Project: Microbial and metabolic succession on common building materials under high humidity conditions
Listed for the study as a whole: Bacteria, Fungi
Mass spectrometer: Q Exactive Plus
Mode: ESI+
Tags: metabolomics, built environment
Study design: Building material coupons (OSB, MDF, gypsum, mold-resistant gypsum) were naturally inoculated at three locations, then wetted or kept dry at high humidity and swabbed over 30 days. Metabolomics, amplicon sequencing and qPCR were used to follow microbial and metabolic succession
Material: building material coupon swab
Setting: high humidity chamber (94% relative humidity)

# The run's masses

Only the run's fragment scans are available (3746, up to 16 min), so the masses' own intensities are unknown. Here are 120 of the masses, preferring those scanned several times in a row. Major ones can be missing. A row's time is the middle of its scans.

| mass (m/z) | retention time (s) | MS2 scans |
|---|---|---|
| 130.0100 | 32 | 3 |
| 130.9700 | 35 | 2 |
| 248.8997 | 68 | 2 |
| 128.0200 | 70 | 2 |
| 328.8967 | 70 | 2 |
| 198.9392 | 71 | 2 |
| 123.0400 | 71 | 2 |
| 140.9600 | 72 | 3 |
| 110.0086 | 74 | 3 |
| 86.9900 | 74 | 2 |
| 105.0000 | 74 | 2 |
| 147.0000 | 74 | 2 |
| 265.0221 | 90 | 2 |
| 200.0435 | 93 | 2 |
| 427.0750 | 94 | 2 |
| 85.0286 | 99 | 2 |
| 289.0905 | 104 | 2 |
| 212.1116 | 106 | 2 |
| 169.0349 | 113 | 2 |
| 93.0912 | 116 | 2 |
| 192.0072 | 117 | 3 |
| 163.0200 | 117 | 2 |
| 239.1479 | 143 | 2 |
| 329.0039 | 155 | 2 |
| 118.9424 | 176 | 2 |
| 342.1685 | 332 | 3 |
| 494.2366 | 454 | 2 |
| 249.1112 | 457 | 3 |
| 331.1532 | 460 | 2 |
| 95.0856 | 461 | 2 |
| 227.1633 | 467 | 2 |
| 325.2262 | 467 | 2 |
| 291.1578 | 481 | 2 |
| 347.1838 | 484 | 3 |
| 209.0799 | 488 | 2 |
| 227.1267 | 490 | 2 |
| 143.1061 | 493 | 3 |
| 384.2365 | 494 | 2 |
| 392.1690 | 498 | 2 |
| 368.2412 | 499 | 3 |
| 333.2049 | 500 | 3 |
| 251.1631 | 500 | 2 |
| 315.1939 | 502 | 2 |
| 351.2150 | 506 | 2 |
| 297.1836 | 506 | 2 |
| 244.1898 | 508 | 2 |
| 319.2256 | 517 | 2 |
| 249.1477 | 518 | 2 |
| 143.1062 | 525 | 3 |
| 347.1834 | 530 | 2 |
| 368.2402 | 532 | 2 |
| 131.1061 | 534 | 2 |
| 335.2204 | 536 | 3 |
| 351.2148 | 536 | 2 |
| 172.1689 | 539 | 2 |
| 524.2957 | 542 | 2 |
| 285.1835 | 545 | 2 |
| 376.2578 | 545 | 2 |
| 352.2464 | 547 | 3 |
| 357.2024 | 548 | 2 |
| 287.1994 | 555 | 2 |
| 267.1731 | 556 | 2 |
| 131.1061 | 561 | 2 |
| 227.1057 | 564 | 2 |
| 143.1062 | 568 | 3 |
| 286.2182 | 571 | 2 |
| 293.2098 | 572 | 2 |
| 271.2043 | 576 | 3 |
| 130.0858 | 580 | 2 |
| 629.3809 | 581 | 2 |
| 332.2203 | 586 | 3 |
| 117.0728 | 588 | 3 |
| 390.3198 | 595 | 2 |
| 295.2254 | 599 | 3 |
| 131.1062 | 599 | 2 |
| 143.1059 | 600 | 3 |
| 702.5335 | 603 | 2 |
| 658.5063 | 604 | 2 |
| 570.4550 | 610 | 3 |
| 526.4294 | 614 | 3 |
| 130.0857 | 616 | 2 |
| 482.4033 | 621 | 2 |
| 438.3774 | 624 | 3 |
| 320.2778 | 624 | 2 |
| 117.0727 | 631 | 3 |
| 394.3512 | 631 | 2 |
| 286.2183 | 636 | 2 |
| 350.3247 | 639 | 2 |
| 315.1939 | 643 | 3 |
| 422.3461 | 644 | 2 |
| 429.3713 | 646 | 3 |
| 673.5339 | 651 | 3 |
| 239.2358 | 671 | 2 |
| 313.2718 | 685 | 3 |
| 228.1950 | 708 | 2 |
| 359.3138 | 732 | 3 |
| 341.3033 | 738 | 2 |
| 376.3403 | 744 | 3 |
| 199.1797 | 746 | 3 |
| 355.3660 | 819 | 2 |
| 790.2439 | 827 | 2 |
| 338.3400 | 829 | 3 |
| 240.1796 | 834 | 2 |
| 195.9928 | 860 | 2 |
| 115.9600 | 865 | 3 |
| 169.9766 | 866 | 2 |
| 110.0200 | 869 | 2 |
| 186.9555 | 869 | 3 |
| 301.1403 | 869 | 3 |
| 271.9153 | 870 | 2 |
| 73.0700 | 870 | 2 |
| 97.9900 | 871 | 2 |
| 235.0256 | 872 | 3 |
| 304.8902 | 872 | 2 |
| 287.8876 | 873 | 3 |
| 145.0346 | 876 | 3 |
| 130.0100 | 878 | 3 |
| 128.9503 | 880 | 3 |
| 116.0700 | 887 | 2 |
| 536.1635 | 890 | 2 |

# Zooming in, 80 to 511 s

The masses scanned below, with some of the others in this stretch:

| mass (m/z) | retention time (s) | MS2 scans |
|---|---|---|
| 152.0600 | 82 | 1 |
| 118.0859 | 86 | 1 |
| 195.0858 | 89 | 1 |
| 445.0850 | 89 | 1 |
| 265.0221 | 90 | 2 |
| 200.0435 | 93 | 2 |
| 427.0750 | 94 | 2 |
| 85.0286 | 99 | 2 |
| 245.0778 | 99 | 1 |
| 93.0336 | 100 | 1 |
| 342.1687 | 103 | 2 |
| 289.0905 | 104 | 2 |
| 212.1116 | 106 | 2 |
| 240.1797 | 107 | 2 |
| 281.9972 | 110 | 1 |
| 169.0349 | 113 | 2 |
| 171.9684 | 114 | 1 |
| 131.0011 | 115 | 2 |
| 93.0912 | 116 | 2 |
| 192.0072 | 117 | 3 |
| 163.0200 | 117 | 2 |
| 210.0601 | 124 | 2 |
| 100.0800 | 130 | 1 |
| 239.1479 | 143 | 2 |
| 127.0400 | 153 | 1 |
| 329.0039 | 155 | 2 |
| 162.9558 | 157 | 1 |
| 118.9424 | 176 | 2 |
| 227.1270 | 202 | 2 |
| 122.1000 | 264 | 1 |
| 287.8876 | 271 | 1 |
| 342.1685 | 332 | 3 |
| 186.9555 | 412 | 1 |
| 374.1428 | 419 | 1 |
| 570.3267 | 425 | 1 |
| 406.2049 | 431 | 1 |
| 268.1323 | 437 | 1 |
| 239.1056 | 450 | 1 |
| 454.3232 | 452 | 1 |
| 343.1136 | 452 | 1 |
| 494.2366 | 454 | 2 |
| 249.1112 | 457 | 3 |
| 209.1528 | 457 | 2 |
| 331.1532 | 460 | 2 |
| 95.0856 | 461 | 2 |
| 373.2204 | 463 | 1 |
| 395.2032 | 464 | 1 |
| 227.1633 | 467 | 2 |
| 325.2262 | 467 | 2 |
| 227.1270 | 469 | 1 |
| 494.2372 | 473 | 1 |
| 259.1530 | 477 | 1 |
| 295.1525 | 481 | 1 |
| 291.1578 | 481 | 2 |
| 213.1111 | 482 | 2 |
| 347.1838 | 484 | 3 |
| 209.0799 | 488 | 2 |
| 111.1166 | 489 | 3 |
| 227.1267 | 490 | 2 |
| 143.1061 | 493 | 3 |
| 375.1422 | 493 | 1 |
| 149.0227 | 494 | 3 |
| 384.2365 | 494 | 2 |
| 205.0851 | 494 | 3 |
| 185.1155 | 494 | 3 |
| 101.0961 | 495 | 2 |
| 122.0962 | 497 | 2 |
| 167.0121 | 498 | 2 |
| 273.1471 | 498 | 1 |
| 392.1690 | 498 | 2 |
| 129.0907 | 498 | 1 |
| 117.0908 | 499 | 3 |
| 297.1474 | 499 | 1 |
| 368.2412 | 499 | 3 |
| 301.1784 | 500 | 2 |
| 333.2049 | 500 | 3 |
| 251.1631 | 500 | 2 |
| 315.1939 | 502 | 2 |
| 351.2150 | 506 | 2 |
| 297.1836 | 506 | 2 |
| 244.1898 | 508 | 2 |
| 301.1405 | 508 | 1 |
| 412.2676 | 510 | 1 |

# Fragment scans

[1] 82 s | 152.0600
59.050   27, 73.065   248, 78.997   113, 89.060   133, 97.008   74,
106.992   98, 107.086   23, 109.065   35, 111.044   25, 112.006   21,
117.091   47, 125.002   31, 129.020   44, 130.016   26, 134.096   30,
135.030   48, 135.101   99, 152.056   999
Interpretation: Low-mass fragments fit 117.091 C6H13O2+, 111.044 C6H7O2+, 89.060 C4H9O2+, 73.065 C4H9O+, 59.050 C3H7O+.

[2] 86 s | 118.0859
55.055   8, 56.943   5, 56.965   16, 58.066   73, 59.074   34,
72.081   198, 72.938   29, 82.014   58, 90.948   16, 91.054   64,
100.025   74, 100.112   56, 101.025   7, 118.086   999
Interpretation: Ion formula C5H12NO2+; adduct and structure open. Confidence 0.99.
Peak formulas, by exact mass:
58.066: C3H8N+ (loss of C2H4O2)
72.081: C4H10N+ (loss of CH2O2)
118.086: precursor

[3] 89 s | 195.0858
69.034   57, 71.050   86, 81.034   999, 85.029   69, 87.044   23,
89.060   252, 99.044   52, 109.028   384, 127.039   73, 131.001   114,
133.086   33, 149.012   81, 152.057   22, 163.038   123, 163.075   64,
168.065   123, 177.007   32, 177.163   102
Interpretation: Level 3: C7H14O6 | [M+H]+ | Quebrachitol or isomer | OC1C(O)C(O)C(O)C(OC)C1O. Compound class: Organic oxygen compounds / Organooxygen compounds.
Peak formulas, by exact mass:
69.034: C4H5O+
71.050: C4H7O+
81.034: C5H5O+
85.029: C4H5O2+
99.044: C5H7O2+
109.028: C6H5O2+
127.039: C6H7O3+

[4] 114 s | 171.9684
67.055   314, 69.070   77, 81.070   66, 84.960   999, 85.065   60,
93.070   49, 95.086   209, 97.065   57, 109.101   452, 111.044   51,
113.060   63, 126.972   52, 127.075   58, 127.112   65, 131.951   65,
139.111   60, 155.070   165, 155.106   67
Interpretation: Unassigned.

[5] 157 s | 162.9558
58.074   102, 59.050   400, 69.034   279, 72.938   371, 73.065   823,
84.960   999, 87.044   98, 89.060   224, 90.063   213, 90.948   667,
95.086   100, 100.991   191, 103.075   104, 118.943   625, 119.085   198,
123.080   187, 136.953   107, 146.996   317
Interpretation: No annotation.

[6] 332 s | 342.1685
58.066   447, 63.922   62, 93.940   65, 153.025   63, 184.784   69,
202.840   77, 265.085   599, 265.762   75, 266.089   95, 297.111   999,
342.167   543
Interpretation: Precursor loses C2H7N to 297.111. Tentative formulas, best first: C20H24NO4+, score 0.91. If C20H24NO4+: fragment formulas: 297.111 C18H17O4+, 265.085 C17H13O3+, 58.066 C3H8N+.

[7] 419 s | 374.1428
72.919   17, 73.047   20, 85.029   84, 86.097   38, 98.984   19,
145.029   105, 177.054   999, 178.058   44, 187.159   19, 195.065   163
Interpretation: Ion C16H24NO9+, likely [M+NH4]+ of C16H20O9; structure open. Confidence 0.99. Class: Organooxygen compounds.
Peak formulas, by exact mass:
85.029: C4H5O2+
145.029: C9H5O2+
177.054: C10H9O3+
195.065: C10H11O4+
Possible structures for C16H20O9 [M+NH4]+ (probability):
COc1cc(C=CC(=O)O)ccc1OC1OC(CO)C(O)C(O)C1O: 45%
Feruloyl Hexoside, COc1cc(C=CC(=O)OC2OC(CO)C(O)C(O)C2O)ccc1O: 12%
COc1ccc(C=CC(=O)O)cc1OC1OC(CO)C(O)C(O)C1O: 4%
none of these: 39%

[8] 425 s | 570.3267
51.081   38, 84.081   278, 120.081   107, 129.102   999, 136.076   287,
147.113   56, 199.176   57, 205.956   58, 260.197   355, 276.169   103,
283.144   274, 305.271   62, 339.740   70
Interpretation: Ion C30H44N5O6+, likely [M+H]+ of C30H43N5O6; structure open. Confidence 0.99. Class: Polypeptides.
Peak formulas, by exact mass:
84.081: C5H10N+
120.081: C8H10N+
129.102: C6H13N2O+
136.076: C8H10NO+
147.113: C6H15N2O2+
276.169: C15H22N3O2+
283.144: C17H19N2O2+
Possible structures for C30H43N5O6 [M+H]+ (probability):
CC(C)CC(NC(=O)C(CCCCN)NC(=O)C(Cc1ccccc1)NC(=O)C(N)Cc1ccc(O)cc1)C(=O)O (in silico): 11%
CCC(C)C(NC(=O)C(CCCCN)NC(=O)C(Cc1ccccc1)NC(=O)C(N)Cc1ccc(O)cc1)C(=O)O (in silico): 5%
none of these: 84%

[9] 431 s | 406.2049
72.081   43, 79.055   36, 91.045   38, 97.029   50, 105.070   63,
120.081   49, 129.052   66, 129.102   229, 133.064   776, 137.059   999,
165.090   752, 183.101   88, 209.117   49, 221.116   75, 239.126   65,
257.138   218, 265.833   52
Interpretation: Ion C18H32NO9+, likely [M+NH4]+ of C18H28O9; structure open. Confidence 0.98.
Peak formulas, by exact mass:
97.029: C5H5O2+
105.070: C8H9+
133.064: C9H9O+
137.059: C8H9O2+
165.090: C10H13O2+
183.101: C10H15O3+
209.117: C12H17O3+
221.116: C13H17O3+
257.138: C13H21O5+
Possible structures for C18H28O9 [M+NH4]+ (probability):
COc1cc(CCCO)ccc1OC(CO)COC1OCC(O)C(O)C1O: 48%
none of these: 52%

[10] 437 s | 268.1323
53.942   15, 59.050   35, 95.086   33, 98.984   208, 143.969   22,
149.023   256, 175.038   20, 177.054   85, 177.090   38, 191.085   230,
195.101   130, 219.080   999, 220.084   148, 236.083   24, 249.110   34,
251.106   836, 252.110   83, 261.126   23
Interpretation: Ion formula C17H18NO2+; adduct and structure open. Confidence 1.00.
Peak formulas, by exact mass:
191.085: C15H11+ (loss of C2H7NO2)
219.080: C16H11O+
251.106: C17H15O2+ (loss of NH3)

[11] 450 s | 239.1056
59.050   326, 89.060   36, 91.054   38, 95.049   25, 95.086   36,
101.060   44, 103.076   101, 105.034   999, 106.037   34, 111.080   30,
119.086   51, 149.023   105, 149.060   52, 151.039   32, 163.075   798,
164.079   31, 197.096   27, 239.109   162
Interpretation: Tentative composition C16H15O2+. Confidence 0.68.
Peak formulas, by exact mass:
59.050: C3H7O+
101.060: C5H9O2+
105.034: C7H5O+
119.086: C9H11+
149.060: C9H9O2+ (loss of C7H6)
163.075: C10H11O2+ (loss of C6H4)

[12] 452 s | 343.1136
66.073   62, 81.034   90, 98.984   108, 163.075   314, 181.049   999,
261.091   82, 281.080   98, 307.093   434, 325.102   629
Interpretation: Tentative composition C17H20NaO6+. Confidence 0.74.
Peak formulas, by exact mass:
81.034: C5H5O+
163.075: C10H11O2+
181.049: C9H9O4+
Possible structures for C17H20O6 [M+Na]+ (probability):
COC(=O)C1C(=O)CC(C)(O)C(C(=O)OC)C1c1ccccc1: 25%
none of these: 75%

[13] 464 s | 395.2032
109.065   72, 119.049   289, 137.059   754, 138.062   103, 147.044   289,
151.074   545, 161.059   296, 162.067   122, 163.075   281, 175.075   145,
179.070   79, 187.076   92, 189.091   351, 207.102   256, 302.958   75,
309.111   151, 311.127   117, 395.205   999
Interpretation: [M+Na]+ of C19H32O7; a weak lead is Megastigm-5-en-4-one 9-glucoside, CC1=C(CCC(C)OC2OC(CO)C(O)C(O)C2O)C(C)(C)CCC1=O or something close to it. Confidence 0.52. Class: Fatty Acyls. Another ion of the same compound would help confirm this.
Peak formulas, by exact mass:
109.065: C7H9O+
119.049: C8H7O+
137.059: C8H9O2+
147.044: C9H7O2+
151.074: C9H11O2+
161.059: C10H9O2+
162.067: C10H10O2+•
163.075: C10H11O2+
175.075: C11H11O2+
179.070: C10H11O3+
187.076: C12H11O2+
189.091: C12H13O2+
207.102: C12H15O3+
395.205: precursor

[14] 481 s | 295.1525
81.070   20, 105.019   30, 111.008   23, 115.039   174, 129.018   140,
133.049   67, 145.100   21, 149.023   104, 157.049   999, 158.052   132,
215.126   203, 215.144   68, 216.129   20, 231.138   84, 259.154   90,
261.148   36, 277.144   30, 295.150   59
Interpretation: Ion C16H23O5+, likely [M+H]+ of C16H22O5; structure open. Confidence 0.80.
Peak formulas, by exact mass:
115.039: C5H7O3+
129.018: C5H5O4+
133.049: C5H9O4+
149.023: C8H5O3+
157.049: C7H9O4+
215.144: C15H19O+ (loss of CH4O4)
231.138: C15H19O2+ (loss of CH2O2 + H2O)
295.150: precursor

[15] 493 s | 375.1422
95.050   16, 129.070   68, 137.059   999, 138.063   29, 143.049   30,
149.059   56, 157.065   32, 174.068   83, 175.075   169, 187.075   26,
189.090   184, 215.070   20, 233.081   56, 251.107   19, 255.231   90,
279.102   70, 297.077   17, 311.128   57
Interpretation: [M+H]+ of C20H22O7. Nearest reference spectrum Nortrachelogenin, c1(CC2COC(=O)C2(O)Cc2ccc(O)c(OC)c2)ccc(O)c(OC)c1; the fit is partial, so an isomer is as likely.
Peak formulas, by exact mass:
129.070: C10H9+
137.059: C8H9O2+
143.049: C10H7O+
149.059: C9H9O2+
157.065: C11H9O+
175.075: C11H11O2+
187.075: C12H11O2+
189.090: C12H13O2+
233.081: C13H13O4+
251.107: C17H15O2+
279.102: C18H15O3+
311.128: C19H19O4+ (loss of CH2O2 + H2O)

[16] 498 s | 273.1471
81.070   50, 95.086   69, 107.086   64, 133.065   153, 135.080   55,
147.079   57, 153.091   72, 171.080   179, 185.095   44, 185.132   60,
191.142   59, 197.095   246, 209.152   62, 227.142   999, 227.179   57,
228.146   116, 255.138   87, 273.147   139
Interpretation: Ion formula C17H21O3+; adduct and structure open. Confidence 1.00.
Peak formulas, by exact mass:
81.070: C6H9+
95.086: C7H11+
107.086: C8H11+
133.065: C9H9O+
135.080: C9H11O+
147.079: C10H11O+
153.091: C9H13O2+
171.080: C12H11O+
185.095: C13H13O+ (loss of C4H8O2)
185.132: C14H17+ (loss of C3H4O3)
191.142: C13H19O+ (loss of C4H2O2)
197.095: C14H13O+ (loss of C3H8O2)
227.142: C16H19O+ (loss of CH2O2)
255.138: C17H19O2+ (loss of H2O)
273.147: precursor

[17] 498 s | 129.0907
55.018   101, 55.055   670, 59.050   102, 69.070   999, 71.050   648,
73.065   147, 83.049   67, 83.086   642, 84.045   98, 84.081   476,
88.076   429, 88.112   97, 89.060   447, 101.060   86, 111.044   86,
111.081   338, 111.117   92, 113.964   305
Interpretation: Precursor loses H2O to 111.081, CH2O2 to 83.086, C2H4O2 to 69.070. Low-mass fragments fit 111.081 C7H11O+, 101.060 C5H9O2+, 89.060 C4H9O2+, 88.076 C4H10NO+, 84.081 C5H10N+, 84.045 C4H6NO+, 83.086 C6H11+, 83.049 C5H7O+, 73.065 C4H9O+, 71.050 C4H7O+, 69.070 C5H9+, 59.050 C3H7O+, 55.055 C4H7+, 55.018 C3H3O+.

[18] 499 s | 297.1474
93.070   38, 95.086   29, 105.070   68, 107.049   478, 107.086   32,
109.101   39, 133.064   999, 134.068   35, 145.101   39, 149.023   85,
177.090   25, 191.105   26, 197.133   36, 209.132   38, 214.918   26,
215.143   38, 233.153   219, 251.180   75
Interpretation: Ion formula C19H21O3+; adduct and structure open. Confidence 0.97.
Peak formulas, by exact mass:
105.070: C8H9+
107.049: C7H7O+
133.064: C9H9O+
149.023: C8H5O3+

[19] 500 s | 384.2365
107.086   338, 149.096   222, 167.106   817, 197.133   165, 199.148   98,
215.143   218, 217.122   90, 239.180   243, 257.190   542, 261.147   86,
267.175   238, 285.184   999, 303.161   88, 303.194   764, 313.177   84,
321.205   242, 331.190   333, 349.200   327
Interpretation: Ion C20H34NO6+, likely [M+NH4]+ of C20H30O6; structure open. Confidence 0.93.
Peak formulas, by exact mass:
107.086: C8H11+
149.096: C10H13O+
167.106: C10H15O2+
199.148: C15H19+
239.180: C18H23+
257.190: C18H25O+
267.175: C19H23O+
285.184: C19H25O2+
303.194: C19H27O3+
321.205: C19H29O4+ (loss of CH5NO2)
331.190: C20H27O4+ (loss of 2 H2O + NH3)
349.200: C20H29O5+ (loss of H2O + NH3)

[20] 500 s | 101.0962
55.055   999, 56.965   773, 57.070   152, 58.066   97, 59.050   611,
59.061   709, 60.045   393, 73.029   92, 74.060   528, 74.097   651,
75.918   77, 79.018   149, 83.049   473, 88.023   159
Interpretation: Ion C6H13O+, likely [M+H]+ of C6H12O; structure open.

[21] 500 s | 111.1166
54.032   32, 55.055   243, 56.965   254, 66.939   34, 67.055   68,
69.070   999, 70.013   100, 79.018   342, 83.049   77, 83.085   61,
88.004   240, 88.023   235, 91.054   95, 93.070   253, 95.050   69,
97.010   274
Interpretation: Ion formula C8H15+; adduct and structure open. This scan alone may not settle the call.

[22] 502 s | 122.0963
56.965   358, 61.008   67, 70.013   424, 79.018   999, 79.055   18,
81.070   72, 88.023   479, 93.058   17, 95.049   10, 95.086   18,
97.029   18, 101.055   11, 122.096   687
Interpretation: Ion formula C8H12N+; adduct and structure open. This scan alone may not settle the call. Some main peaks are unassigned, so the spectrum may be mixed.

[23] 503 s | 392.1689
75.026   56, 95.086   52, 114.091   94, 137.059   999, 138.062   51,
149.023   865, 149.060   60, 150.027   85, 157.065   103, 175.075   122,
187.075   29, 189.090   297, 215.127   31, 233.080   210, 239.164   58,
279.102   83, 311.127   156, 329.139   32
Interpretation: Appears at about the same time as scan 15, and together they fit one molecule, C20H22O7, as [M+H]+ there and [M+NH4]+ here. Nortrachelogenin, COc1cc(CC2COC(=O)C2(O)Cc2ccc(O)c(OC)c2)ccc1O or a close isomer (C20H22O7, [M+NH4]+). Confidence 0.91.
Peak formulas, by exact mass:
95.086: C7H11+
137.059: C8H9O2+
149.023: C8H5O3+
149.060: C9H9O2+
157.065: C11H9O+
175.075: C11H11O2+
189.090: C12H13O2+
233.080: C13H13O4+
239.164: C14H23O3+
279.102: C18H15O3+
311.127: C19H19O4+
Possible structures for C20H22O7 [M+NH4]+ (probability):
Nortrachelogenin, COc1cc(CC2COC(=O)C2(O)Cc2ccc(O)c(OC)c2)ccc1O: 12%
Hydroxymatairesinol, COc1cc(CC2C(=O)OCC2C(O)c2ccc(O)c(OC)c2)ccc1O: 5%
COc1ccc(CC2COC(=O)C2(O)Cc2ccc(O)c(OC)c2)cc1O (in silico): 4%
none of these: 79%

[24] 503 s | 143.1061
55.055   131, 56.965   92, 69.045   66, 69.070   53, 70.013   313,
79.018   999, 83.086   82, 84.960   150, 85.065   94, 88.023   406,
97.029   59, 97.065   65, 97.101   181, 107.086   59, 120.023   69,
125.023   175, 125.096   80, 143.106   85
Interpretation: Ion C8H15O2+, likely [M+H]+ of C8H14O2; structure open. Some main peaks are unassigned, so the spectrum may be mixed.

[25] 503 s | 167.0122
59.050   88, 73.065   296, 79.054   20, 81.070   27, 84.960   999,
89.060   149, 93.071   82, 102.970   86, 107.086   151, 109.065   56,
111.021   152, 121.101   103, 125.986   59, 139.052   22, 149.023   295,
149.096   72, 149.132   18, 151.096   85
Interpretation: Low-mass fragments fit 59.050 C3H7O+.

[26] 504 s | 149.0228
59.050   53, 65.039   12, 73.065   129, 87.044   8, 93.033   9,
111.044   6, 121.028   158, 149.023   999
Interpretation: Ion formula C8H5O3+; adduct and structure open.

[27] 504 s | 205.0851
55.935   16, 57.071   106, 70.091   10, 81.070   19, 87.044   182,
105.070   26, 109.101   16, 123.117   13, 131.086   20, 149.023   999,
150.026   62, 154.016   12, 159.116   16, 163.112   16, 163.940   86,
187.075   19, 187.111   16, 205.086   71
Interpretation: Ion formula C12H13O3+; adduct and structure open. Confidence 1.00.
Peak formulas, by exact mass:
57.071: C4H9+
87.044: C4H7O2+
149.023: C8H5O3+ (loss of C4H8)
205.086: precursor

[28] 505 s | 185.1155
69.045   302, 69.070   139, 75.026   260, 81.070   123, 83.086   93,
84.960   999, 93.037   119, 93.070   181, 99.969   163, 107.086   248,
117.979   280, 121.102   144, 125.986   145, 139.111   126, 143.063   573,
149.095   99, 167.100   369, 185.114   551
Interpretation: Precursor loses CH2O2 to 139.111. Low-mass fragments fit 139.111 C9H15O+, 107.086 C8H11+, 93.070 C7H9+.

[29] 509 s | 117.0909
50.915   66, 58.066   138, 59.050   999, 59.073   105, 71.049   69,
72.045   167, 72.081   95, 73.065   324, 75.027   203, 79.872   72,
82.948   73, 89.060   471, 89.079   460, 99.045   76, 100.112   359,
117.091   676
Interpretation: Tentative composition C6H13O2+. Confidence 0.76.
Peak formulas, by exact mass:
59.050: C3H7O+ (loss of C3H6O)
71.049: C4H7O+ (loss of C2H6O)
73.065: C4H9O+ (loss of C2H4O)
89.060: C4H9O2+ (loss of C2H4)
117.091: precursor

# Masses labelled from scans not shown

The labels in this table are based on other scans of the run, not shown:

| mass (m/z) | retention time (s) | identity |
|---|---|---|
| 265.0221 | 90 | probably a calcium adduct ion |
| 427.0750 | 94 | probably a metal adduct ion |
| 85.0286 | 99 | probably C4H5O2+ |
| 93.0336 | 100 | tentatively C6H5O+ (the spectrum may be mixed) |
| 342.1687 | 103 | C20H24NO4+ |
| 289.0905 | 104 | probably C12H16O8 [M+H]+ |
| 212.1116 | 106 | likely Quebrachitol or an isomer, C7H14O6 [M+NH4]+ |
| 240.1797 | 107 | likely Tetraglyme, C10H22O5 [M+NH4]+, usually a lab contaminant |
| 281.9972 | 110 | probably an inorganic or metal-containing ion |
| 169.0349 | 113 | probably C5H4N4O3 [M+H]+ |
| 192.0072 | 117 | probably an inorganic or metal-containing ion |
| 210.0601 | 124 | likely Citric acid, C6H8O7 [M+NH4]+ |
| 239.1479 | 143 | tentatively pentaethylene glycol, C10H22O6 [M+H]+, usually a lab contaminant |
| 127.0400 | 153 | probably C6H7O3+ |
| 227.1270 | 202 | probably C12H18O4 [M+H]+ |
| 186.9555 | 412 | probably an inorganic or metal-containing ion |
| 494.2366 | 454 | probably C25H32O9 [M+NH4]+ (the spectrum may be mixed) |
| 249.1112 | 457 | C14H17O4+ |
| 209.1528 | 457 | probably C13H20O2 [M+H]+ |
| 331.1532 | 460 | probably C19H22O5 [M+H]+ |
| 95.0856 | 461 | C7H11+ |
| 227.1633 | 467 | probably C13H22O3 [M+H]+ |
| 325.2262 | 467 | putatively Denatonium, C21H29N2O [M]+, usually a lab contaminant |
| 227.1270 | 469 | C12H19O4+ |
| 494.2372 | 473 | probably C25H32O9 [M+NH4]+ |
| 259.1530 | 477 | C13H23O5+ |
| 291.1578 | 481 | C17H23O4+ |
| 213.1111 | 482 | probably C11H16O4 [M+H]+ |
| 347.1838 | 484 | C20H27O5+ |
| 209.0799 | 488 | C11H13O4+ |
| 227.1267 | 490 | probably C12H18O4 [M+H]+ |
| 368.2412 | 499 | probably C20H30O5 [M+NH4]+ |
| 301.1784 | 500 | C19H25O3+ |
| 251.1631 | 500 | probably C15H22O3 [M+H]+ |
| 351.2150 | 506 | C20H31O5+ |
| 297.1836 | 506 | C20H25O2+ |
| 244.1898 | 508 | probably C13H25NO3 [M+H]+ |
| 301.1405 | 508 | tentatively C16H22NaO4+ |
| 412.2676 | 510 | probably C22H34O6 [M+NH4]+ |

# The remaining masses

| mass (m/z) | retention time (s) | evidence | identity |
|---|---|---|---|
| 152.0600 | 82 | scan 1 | not assigned |
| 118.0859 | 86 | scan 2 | C5H12NO2+ |
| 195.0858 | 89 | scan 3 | tentatively Quebrachitol or an isomer, C7H14O6 [M+H]+ |
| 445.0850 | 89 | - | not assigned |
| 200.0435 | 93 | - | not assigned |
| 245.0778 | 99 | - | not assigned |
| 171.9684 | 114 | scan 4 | not assigned |
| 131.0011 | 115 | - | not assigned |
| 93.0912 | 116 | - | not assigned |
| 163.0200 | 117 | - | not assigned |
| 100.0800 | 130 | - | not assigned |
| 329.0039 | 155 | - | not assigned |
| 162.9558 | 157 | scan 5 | not assigned |
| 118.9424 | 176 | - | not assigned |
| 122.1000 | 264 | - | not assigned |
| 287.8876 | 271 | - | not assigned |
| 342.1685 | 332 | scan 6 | not assigned |
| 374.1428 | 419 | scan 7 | probably C16H20O9 [M+NH4]+ |
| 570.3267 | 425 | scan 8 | probably C30H43N5O6 [M+H]+ |
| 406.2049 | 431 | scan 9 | probably C18H28O9 [M+NH4]+ |
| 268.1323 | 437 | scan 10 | C17H18NO2+ |
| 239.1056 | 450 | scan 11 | tentatively C16H15O2+ |
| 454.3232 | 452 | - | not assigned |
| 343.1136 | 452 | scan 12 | tentatively C17H20NaO6+ |
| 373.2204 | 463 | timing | probably [M+H]+ of the molecule that gives 395.2032 (tentatively Megastigm-5-en-4-one 9-glucoside or an isomer) |
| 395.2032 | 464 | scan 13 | tentatively Megastigm-5-en-4-one 9-glucoside or an isomer, C19H32O7 [M+Na]+ |
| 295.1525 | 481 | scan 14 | probably C16H22O5 [M+H]+ |
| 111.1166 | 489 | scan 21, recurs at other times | probably C8H15+ (perhaps background, or a peak's tail) |
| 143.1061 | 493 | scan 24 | probably C8H14O2 [M+H]+ (the spectrum may be mixed) |
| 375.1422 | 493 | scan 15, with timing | probably [M+H]+ of the molecule that gives 392.1690 (Nortrachelogenin or an isomer) |
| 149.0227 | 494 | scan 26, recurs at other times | probably C8H5O3+ (perhaps background, or a peak's tail) |
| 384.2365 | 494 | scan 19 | probably C20H30O6 [M+NH4]+ |
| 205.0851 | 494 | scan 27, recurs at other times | C12H13O3+ (perhaps background, or a peak's tail) |
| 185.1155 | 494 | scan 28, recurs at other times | not assigned (perhaps background, or a peak's tail) |
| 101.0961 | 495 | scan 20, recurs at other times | probably C6H12O [M+H]+ (perhaps background, or a peak's tail) |
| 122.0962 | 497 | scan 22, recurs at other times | probably C8H12N+ (the spectrum may be mixed) (perhaps background, or a peak's tail) |
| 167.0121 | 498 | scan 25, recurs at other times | not assigned (perhaps background, or a peak's tail) |
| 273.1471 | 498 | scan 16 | C17H21O3+ |
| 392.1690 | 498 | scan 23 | Nortrachelogenin or an isomer, C20H22O7 [M+NH4]+ |
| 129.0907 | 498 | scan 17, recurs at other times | not assigned (perhaps background, or a peak's tail) |
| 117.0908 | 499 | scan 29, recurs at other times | tentatively C6H13O2+ (perhaps background, or a peak's tail) |
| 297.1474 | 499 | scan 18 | C19H21O3+ |
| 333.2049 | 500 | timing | probably [M+H-H2O]+ of the molecule that gives 368.2412 (C20H30O5) |
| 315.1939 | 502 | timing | probably [M+H-2H2O]+ of the molecule that gives 368.2412 (C20H30O5) |

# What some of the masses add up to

- At 464 s, 2 masses probably come from one molecule, tentatively Megastigm-5-en-4-one 9-glucoside or an isomer (C19H32O7): 395.2032 [M+Na]+ and 373.2204 [M+H]+.
- At 498 s, 2 masses probably come from one molecule, Nortrachelogenin or an isomer (C20H22O7): 392.1690 [M+NH4]+ and 375.1422 [M+H]+.
- At 499 s, 3 masses probably come from one molecule, C20H30O5: 368.2412 [M+NH4]+, 333.2049 [M+H-H2O]+ and 315.1939 [M+H-2H2O]+.